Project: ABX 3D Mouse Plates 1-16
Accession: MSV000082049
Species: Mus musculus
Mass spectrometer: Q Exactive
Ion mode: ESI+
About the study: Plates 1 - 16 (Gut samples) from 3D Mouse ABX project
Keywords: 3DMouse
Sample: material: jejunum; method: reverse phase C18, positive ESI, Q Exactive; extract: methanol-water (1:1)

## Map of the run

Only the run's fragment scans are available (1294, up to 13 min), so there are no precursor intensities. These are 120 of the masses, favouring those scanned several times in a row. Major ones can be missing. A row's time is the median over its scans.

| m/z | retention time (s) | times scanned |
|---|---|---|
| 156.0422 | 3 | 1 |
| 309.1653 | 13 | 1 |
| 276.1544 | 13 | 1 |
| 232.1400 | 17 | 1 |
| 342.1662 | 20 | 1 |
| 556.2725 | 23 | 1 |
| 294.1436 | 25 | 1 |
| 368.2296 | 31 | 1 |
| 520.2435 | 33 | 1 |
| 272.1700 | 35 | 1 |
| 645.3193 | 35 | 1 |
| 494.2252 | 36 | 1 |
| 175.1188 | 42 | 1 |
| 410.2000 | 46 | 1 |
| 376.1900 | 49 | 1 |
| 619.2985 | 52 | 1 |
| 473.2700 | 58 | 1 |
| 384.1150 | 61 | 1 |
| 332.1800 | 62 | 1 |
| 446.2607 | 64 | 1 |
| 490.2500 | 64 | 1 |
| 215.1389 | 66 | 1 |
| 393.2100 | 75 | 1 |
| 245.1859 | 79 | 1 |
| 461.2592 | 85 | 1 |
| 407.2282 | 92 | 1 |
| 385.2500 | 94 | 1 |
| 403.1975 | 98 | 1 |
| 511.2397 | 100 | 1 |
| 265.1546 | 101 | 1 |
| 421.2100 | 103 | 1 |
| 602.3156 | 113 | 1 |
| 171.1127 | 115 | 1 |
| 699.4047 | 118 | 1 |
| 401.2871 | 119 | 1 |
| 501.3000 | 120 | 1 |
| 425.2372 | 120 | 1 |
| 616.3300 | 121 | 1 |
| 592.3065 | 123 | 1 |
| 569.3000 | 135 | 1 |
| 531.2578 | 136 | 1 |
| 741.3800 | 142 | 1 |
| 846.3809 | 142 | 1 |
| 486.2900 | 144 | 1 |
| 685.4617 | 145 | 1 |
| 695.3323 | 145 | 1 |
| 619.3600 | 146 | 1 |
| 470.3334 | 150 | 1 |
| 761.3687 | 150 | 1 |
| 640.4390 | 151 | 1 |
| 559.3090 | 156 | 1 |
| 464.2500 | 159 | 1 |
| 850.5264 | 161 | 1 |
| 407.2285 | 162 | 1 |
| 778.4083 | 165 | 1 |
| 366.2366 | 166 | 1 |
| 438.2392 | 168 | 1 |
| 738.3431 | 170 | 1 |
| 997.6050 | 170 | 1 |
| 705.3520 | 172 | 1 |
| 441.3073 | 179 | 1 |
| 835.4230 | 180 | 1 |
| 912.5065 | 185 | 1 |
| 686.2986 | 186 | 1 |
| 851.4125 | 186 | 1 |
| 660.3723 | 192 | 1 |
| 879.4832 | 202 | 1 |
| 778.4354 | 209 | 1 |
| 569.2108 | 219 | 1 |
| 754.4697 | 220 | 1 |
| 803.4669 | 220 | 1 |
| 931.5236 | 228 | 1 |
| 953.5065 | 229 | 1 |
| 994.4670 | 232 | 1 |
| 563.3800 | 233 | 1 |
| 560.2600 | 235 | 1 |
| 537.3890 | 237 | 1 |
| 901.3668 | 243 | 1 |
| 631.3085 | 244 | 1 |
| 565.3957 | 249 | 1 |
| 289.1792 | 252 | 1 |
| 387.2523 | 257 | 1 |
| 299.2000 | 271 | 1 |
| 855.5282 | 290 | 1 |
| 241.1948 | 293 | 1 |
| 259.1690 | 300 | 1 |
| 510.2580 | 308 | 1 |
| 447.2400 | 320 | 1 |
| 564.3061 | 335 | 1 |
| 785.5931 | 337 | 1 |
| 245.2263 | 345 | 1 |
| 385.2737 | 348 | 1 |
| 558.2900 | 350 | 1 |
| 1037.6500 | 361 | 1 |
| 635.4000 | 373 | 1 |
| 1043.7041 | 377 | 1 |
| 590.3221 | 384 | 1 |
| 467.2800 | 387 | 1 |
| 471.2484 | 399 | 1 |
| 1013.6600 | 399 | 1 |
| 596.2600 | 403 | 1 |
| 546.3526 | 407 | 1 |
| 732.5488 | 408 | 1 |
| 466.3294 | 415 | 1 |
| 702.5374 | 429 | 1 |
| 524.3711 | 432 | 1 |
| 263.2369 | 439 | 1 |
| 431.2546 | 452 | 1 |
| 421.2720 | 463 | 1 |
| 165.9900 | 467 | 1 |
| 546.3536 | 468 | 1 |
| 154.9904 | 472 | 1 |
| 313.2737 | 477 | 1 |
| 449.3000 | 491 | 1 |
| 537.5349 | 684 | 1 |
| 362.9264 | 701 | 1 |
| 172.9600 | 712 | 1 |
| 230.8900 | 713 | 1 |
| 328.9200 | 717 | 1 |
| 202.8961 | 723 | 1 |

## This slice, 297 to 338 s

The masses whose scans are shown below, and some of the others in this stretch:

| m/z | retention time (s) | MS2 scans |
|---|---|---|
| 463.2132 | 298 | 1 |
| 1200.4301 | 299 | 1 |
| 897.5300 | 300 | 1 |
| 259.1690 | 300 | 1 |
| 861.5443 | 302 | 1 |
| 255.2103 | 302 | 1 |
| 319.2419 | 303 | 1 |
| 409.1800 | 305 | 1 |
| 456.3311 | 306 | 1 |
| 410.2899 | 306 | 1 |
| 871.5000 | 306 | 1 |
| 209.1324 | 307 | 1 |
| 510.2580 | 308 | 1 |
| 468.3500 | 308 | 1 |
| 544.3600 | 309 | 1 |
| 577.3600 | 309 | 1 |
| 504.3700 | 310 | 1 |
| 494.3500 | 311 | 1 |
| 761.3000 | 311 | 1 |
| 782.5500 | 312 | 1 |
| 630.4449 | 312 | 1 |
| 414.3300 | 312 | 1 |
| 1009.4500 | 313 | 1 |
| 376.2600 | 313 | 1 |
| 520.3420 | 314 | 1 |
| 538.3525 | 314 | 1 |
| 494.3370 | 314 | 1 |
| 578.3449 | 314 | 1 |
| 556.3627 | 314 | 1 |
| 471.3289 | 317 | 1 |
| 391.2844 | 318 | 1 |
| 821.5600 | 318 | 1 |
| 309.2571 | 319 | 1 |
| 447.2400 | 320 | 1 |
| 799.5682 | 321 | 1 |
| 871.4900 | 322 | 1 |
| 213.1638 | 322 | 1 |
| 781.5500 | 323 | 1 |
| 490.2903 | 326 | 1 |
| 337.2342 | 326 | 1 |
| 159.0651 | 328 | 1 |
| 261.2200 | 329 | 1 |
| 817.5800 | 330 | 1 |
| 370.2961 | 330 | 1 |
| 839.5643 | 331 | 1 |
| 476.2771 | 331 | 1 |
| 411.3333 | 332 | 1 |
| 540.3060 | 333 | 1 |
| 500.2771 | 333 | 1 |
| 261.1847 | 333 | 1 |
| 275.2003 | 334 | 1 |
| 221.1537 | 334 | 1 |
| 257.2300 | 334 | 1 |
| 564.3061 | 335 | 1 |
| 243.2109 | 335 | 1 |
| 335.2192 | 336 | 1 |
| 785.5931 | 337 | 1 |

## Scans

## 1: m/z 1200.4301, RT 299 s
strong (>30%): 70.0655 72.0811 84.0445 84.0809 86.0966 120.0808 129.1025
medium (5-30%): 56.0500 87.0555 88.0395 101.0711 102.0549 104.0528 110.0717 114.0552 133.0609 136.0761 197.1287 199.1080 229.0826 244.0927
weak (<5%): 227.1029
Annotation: Small ions: 136.0761 C8H10NO+, 120.0808 C8H10N+, 114.0552 C5H8NO2+, 102.0549 C4H8NO2+, 101.0711 C4H9N2O+, 88.0395 C3H6NO2+, 87.0555 C3H7N2O+, 86.0966 C5H12N+, 84.0809 C5H10N+, 84.0445 C4H6NO+, 72.0811 C4H10N+, 70.0655 C4H8N+, 56.0500 C3H6N+. Possible markers: 136.0761 (tyrosine immonium), 120.0808 (phenylalanine immonium), 86.0966 (leucine or isoleucine immonium).

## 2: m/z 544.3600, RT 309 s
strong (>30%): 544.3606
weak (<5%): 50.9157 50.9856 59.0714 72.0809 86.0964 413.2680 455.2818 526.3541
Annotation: Ion formula C30H51NNaO6+; adduct and structure open. A better scan would help confirm this.

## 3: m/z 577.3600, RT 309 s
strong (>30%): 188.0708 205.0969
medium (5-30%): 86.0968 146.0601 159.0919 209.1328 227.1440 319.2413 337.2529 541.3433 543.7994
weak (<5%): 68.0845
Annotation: Trp-CA, CC(CCC(=O)NC(Cc1c[nH]c2ccccc12)C(=O)O)C1CCC2C3C(O)CC4CC(O)CCC4(C)C3CC(O)C12C or a close isomer (C35H50N2O6, [M+H-H2O]+).
Structure candidates, most likely first: 0.27 Trp-CA, CC(CCC(=O)NC(Cc1c[nH]c2ccccc12)C(=O)O)C1CCC2C3C(O)CC4CC(O)CCC4(C)C3CC(O)C12C as [M+H-H2O]+; 0.10 CC(CCC(=O)NC(Cc1c[nH]c2ccccc12)C(=O)O)C1CCC2C3C(=O)CC4CC(O)CCC4(C)C3CCC12C as [M+H]+; 0.03 CC(CCC(=O)NC(Cc1c[nH]c2ccccc12)C(=O)O)C1CCC2C3CCC4CC(=O)CCC4(C)C3CC(O)C12C as [M+H]+ (in silico); 0.60 other
Fragment ions: 541.3433: C35H45N2O3+ loss of 2 H2O; 337.2529: C24H33O+; 319.2413: C24H31+; 227.1440: C16H19O+; 209.1328: C16H17+; 205.0969: C11H13N2O2+; 188.0708: C11H10NO2+; 159.0919: C10H11N2+; 146.0601: C9H8NO+; 86.0968: C5H12N+

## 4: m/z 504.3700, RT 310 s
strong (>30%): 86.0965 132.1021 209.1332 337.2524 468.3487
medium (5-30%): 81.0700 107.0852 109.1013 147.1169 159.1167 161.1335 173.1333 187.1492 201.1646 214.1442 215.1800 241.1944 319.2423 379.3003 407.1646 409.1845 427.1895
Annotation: Ion formula C30H50NO5+; adduct and structure open.
Fragment ions: 468.3487: C30H46NO3+ loss of 2 H2O; 379.3003: C27H39O+; 241.1944: C18H25+; 215.1800: C16H23+; 214.1442: C11H20NO3+; 209.1332: C16H17+; 201.1646: C15H21+; 187.1492: C14H19+; 173.1333: C13H17+; 161.1335: C12H17+; 159.1167: C12H15+; 147.1169: C11H15+; 132.1021: C6H14NO2+; 109.1013: C8H13+; 107.0852: C8H11+; 86.0965: C5H12N+; 81.0700: C6H9+

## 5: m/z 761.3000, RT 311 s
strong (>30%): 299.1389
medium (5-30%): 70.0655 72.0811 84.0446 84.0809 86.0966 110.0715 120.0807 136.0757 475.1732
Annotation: Best ion formula, uncertain: C39H45N4O12+.
Fragment ions: 475.1732: C23H27N2O9+; 299.1389: C17H19N2O3+; 136.0757: C8H10NO+; 120.0807: C8H10N+; 110.0715: C5H8N3+; 86.0966: C5H12N+; 84.0809: C5H10N+; 84.0446: C4H6NO+; 72.0811: C4H10N+; 70.0655: C4H8N+

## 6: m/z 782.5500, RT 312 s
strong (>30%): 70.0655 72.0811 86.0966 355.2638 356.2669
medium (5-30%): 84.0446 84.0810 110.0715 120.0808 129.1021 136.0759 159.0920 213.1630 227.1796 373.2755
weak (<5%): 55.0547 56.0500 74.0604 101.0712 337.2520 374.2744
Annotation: Small ions: 159.0920 C10H11N2+, 136.0759 C8H10NO+, 120.0808 C8H10N+, 110.0715 C5H8N3+, 86.0966 C5H12N+, 84.0810 C5H10N+, 84.0446 C4H6NO+, 72.0811 C4H10N+, 70.0655 C4H8N+. Possible markers: 136.0759 (tyrosine immonium), 120.0808 (phenylalanine immonium), 86.0966 (leucine or isoleucine immonium).

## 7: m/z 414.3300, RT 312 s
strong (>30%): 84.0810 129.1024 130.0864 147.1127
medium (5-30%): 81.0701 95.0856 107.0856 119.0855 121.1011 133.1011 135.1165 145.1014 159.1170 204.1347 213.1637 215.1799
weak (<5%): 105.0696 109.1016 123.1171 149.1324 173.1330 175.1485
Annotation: Small ions: 159.1170 C12H15+, 147.1127 C6H15N2O2+, 145.1014 C11H13+, 135.1165 C10H15+, 133.1011 C10H13+, 130.0864 C6H12NO2+, 121.1011 C9H13+, 119.0855 C9H11+, 107.0856 C8H11+, 95.0856 C7H11+, 84.0810 C5H10N+, 81.0701 C6H9+. Possible markers: 84.0810 (lysine or pipecolate immonium).

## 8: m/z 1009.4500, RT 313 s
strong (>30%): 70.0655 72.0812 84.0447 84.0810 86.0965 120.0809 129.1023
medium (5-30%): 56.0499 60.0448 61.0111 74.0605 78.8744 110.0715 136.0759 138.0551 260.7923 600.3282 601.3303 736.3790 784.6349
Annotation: Small ions: 138.0551 C7H8NO2+, 136.0759 C8H10NO+, 120.0809 C8H10N+, 110.0715 C5H8N3+, 86.0965 C5H12N+, 84.0810 C5H10N+, 84.0447 C4H6NO+, 74.0605 C3H8NO+, 72.0812 C4H10N+, 70.0655 C4H8N+, 60.0448 C2H6NO+, 56.0499 C3H6N+. Possible markers: 120.0809 (phenylalanine immonium), 86.0965 (leucine or isoleucine immonium), 84.0810 (lysine or pipecolate immonium).

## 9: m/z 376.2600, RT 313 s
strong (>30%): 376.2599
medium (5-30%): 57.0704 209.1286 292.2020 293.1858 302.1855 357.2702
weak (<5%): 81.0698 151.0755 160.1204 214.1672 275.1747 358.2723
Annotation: Best ion formula, uncertain: C21H34N3O3+.
Fragment ions: 376.2599: C21H34N3O3+ (precursor); 302.1855: C17H24N3O2+ loss of C4H10O; 293.1858: C16H25N2O3+ loss of C5H9N; 292.2020: C16H26N3O2+ loss of C5H8O; 275.1747: C16H23N2O2+; 209.1286: C11H17N2O2+; 151.0755: C9H11O2+; 81.0698: C6H9+; 57.0704: C4H9+

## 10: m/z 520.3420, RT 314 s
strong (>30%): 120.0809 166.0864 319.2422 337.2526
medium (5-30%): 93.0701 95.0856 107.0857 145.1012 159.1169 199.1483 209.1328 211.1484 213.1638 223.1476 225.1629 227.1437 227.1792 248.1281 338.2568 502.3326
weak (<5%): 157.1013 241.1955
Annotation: Likely Phe-CA, CC(CCC(=O)NC(Cc1ccccc1)C(=O)O)C1CCC2C3C(O)CC4CC(O)CCC4(C)C3CC(O)C12C (C33H49NO6, [M+H-2H2O]+).
Structure candidates for C33H49NO6 [M+H-2H2O]+, most likely first: 0.86 Phe-CA, CC(CCC(=O)NC(Cc1ccccc1)C(=O)O)C1CCC2C3C(O)CC4CC(O)CCC4(C)C3CC(O)C12C; 0.14 other
Fragment ions: 502.3326: C33H44NO3+ loss of H2O; 337.2526: C24H33O+; 319.2422: C24H31+; 248.1281: C14H18NO3+ (*C(C)CCC(=O)NC(Cc1ccccc1)C(=O)O); 241.1955: C18H25+; 227.1792: C17H23+; 227.1437: C16H19O+; 225.1629: C17H21+; 223.1476: C17H19+; 213.1638: C16H21+; 211.1484: C16H19+; 209.1328: C16H17+; 199.1483: C15H19+; 166.0864: C9H12NO2+ (*NC(Cc1ccccc1)C(=O)O); 159.1169: C12H15+; 157.1013: C12H13+; 145.1012: C11H13+; 120.0809: C8H10N+ phenylalanine immonium; 107.0857: C8H11+; 95.0856: C7H11+; 93.0701: C7H9+ (*Cc1ccccc1)

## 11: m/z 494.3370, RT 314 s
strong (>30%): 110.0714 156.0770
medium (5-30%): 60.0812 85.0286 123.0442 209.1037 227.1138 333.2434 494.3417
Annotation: Tentatively CCCCCCCCCCCCCC(=O)NCC(=O)NC(C)C(=O)NC(Cc1cnc[nH]1)C(=O)O or a related isomer (C25H43N5O5, [M+H]+).
Fragment ions: 333.2434: C21H33O3+; 227.1138: C9H15N4O3+; 209.1037: C9H13N4O2+; 156.0770: C6H10N3O2+; 123.0442: C7H7O2+; 110.0714: C5H8N3+; 85.0286: C4H5O2+; 60.0812: C3H10N+

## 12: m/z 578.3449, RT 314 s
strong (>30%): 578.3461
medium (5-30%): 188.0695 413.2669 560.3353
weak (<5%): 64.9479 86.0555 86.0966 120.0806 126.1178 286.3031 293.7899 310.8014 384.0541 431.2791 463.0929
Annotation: [M+Na]+ of C33H49NO6; probably Phe-CA, CC(CCC(=O)NC(Cc1ccccc1)C(=O)O)C1CCC2C3C(O)CC4CC(O)CCC4(C)C3CC(O)C12C or a near isomer. A better scan would help confirm this.
Structure candidates for C33H49NO6 [M+Na]+, most likely first: 0.10 Phe-CA, CC(CCC(=O)NC(Cc1ccccc1)C(=O)O)C1CCC2C3C(O)CC4CC(O)CCC4(C)C3CC(O)C12C; 0.90 other
Fragment ions: 578.3461: C33H49NNaO6+ (precursor); 560.3353: C33H47NNaO5+ loss of H2O; 413.2669: C24H38NaO4+; 120.0806: C8H10N+; 86.0966: C5H12N+

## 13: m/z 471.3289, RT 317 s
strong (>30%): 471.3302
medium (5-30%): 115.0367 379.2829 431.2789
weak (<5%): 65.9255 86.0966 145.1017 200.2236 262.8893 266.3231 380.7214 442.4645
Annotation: Likely formula C24H48O7 ([M+Na]+, ion C24H48NaO7+). A better scan would help confirm this.
Fragment ions: 471.3302: C24H48NaO7+ (precursor); 145.1017: C11H13+; 115.0367: C3H8NaO3+

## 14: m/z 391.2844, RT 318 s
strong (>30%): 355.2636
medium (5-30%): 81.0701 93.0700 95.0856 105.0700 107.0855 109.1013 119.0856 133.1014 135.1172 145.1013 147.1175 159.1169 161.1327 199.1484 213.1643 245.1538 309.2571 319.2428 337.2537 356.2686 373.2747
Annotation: Likely formula C24H38O4 ([M+H]+, ion C24H39O4+).
Fragment ions: 373.2747: C24H37O3+ loss of H2O; 355.2636: C24H35O2+ loss of 2 H2O; 337.2537: C24H33O+ loss of 3 H2O; 319.2428: C24H31+; 309.2571: C23H33+; 245.1538: C16H21O2+; 213.1643: C16H21+; 199.1484: C15H19+; 161.1327: C12H17+; 159.1169: C12H15+; 147.1175: C11H15+; 145.1013: C11H13+; 135.1172: C10H15+; 133.1014: C10H13+; 119.0856: C9H11+; 109.1013: C8H13+; 107.0855: C8H11+; 105.0700: C8H9+; 95.0856: C7H11+; 93.0700: C7H9+; 81.0701: C6H9+

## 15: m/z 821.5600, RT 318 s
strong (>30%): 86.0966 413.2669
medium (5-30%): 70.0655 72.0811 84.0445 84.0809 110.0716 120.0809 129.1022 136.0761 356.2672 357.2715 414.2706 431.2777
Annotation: Small ions: 136.0761 C8H10NO+, 120.0809 C8H10N+, 86.0966 C5H12N+, 84.0809 C5H10N+, 84.0445 C4H6NO+, 72.0811 C4H10N+, 70.0655 C4H8N+. Possible markers: 86.0966 (leucine or isoleucine immonium), 70.0655 (proline immonium).

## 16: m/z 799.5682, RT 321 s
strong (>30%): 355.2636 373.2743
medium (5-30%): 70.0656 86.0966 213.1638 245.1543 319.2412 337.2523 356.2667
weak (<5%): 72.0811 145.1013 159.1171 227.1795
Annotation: Small ions: 86.0966 C5H12N+, 70.0656 C4H8N+.

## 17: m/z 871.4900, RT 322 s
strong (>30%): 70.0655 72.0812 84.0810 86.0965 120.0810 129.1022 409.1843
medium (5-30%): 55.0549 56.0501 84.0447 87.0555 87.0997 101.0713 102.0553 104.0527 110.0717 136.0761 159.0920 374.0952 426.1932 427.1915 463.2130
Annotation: Small ions: 159.0920 C10H11N2+, 136.0761 C8H10NO+, 120.0810 C8H10N+, 102.0553 C4H8NO2+, 101.0713 C4H9N2O+, 87.0555 C3H7N2O+, 86.0965 C5H12N+, 84.0810 C5H10N+, 84.0447 C4H6NO+, 72.0812 C4H10N+, 70.0655 C4H8N+, 56.0501 C3H6N+, 55.0549 C4H7+. Possible markers: 136.0761 (tyrosine immonium), 120.0810 (phenylalanine immonium), 86.0965 (leucine or isoleucine immonium).

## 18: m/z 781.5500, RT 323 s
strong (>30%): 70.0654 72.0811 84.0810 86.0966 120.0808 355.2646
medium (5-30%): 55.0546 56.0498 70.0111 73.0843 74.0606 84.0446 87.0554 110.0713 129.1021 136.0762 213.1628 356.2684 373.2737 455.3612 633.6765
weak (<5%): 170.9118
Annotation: Small ions: 136.0762 C8H10NO+, 120.0808 C8H10N+, 110.0713 C5H8N3+, 87.0554 C3H7N2O+, 86.0966 C5H12N+, 84.0810 C5H10N+, 84.0446 C4H6NO+, 74.0606 C3H8NO+, 72.0811 C4H10N+, 70.0654 C4H8N+, 56.0498 C3H6N+, 55.0546 C4H7+. Possible markers: 136.0762 (tyrosine immonium), 120.0808 (phenylalanine immonium), 110.0713 (histidine immonium).

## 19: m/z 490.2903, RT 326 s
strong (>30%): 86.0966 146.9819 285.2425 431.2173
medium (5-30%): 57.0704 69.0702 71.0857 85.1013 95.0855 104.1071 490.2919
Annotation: A weak lead: LPC 14:0, C22H46NO7P, [M+Na]+.
Fragment ions: 490.2919: C22H46NNaO7P+ (precursor); 431.2173: C19H37NaO7P+ loss of C3H9N; 285.2425: C17H33O3+; 146.9819: C2H5NaO4P+; 104.1071: C5H14NO+; 95.0855: C7H11+; 86.0966: C5H12N+; 85.1013: C6H13+; 71.0857: C5H11+; 69.0702: C5H9+; 57.0704: C4H9+

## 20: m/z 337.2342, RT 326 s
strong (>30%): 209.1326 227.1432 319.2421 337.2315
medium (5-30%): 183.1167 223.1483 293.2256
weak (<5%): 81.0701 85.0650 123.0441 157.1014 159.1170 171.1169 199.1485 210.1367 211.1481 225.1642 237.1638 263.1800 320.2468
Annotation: Small ions: 123.0441 C7H7O2+, 81.0701 C6H9+.

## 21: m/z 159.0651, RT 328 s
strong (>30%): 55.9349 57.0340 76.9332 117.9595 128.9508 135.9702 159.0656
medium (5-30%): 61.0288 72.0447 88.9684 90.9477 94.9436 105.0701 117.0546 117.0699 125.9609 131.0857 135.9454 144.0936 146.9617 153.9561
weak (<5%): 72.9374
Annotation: Likely formula C7H10O4 ([M+H]+, ion C7H11O4+).

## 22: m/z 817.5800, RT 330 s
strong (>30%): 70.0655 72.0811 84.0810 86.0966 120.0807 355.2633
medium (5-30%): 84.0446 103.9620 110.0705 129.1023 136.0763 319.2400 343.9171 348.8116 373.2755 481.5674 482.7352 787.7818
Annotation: Small ions: 136.0763 C8H10NO+, 120.0807 C8H10N+, 86.0966 C5H12N+, 84.0810 C5H10N+, 84.0446 C4H6NO+, 72.0811 C4H10N+, 70.0655 C4H8N+. Possible markers: 120.0807 (phenylalanine immonium), 86.0966 (leucine or isoleucine immonium), 84.0810 (lysine or pipecolate immonium).

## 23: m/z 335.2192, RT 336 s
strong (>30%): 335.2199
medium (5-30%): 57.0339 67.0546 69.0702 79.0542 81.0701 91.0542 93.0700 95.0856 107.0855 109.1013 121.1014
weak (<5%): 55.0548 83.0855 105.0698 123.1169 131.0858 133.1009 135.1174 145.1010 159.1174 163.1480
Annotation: Likely formula C18H32O4 ([M+Na]+, ion C18H32NaO4+).
Fragment ions: 335.2199: C18H32NaO4+ (precursor); 163.1480: C12H19+; 159.1174: C12H15+; 145.1010: C11H13+; 135.1174: C10H15+; 133.1009: C10H13+; 131.0858: C10H11+; 123.1169: C9H15+; 121.1014: C9H13+; 109.1013: C8H13+; 107.0855: C8H11+; 105.0698: C8H9+; 95.0856: C7H11+; 93.0700: C7H9+; 91.0542: C7H7+; 83.0855: C6H11+; 81.0701: C6H9+; 79.0542: C6H7+; 69.0702: C5H9+; 67.0546: C5H7+; 57.0339: C3H5O+; 55.0548: C4H7+

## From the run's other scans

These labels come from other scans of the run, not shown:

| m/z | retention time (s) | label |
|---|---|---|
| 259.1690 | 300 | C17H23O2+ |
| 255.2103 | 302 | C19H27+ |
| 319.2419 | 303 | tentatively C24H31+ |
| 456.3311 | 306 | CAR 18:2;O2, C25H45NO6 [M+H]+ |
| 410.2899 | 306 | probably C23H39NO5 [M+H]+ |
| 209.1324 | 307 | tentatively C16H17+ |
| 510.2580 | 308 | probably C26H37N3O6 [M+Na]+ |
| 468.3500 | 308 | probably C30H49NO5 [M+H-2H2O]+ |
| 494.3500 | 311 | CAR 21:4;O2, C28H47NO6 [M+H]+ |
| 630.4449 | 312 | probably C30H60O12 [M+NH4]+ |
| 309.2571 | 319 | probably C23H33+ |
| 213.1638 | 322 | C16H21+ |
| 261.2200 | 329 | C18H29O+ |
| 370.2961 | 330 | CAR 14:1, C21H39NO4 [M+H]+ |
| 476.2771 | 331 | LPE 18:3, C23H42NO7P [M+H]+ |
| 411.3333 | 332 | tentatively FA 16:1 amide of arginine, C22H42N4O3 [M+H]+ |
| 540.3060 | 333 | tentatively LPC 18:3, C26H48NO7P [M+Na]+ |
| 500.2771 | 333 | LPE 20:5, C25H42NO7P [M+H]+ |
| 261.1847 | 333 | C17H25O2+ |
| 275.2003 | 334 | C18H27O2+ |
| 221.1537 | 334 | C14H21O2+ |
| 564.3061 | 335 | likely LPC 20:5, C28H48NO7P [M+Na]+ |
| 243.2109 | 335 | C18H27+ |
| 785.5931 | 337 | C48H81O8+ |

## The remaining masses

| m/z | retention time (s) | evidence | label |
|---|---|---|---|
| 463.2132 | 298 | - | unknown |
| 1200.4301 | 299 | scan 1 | unknown |
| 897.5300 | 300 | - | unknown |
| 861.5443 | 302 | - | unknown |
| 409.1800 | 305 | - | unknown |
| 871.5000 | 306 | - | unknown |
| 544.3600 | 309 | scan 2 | probably C30H51NNaO6+ |
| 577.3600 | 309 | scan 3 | Trp-CA or an isomer, C35H50N2O6 [M+H-H2O]+ |
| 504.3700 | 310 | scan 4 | C30H50NO5+ |
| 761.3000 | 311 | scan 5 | tentatively C39H45N4O12+ |
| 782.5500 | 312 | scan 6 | unknown |
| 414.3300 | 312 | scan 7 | unknown |
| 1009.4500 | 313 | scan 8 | unknown |
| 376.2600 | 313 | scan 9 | tentatively C21H34N3O3+ |
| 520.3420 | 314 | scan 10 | likely Phe-CA, C33H49NO6 [M+H-2H2O]+ |
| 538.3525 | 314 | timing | probably [M+H-H2O]+ of the molecule that gives 520.3420 (likely Phe-CA) |
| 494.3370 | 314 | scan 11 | tentatively CCCCCCCCCCCCCC(=O)NCC(=O)NC(C)C(=O)NC(Cc1cnc[nH]1)C(=O)O or an isomer, C25H43N5O5 [M+H]+ |
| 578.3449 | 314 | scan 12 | likely Phe-CA or an isomer, C33H49NO6 [M+Na]+ |
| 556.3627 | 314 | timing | probably [M+H]+ of the molecule that gives 578.3449 (likely Phe-CA or an isomer) |
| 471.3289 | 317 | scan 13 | probably C24H48O7 [M+Na]+ |
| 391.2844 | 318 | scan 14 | probably C24H38O4 [M+H]+ |
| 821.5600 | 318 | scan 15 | unknown |
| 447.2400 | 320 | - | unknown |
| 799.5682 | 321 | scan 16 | unknown |
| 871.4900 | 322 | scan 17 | unknown |
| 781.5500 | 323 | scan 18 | unknown |
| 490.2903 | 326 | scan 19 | tentatively LPC 14:0, C22H46NO7P [M+Na]+ |
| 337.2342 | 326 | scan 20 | unknown |
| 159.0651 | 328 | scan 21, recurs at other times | probably C7H10O4 [M+H]+ (perhaps background, or a peak's tail) |
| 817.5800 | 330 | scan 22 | unknown |
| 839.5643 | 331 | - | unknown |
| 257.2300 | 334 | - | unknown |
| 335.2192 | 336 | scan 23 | probably C18H32O4 [M+Na]+ |

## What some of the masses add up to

- At 314 s, 2 masses probably come from one molecule, likely Phe-CA (C33H49NO6): 520.3420 [M+H-2H2O]+ and 538.3525 [M+H-H2O]+.
- At 314 s, 2 masses probably come from one molecule, likely Phe-CA or an isomer (C33H49NO6): 578.3449 [M+Na]+ and 556.3627 [M+H]+.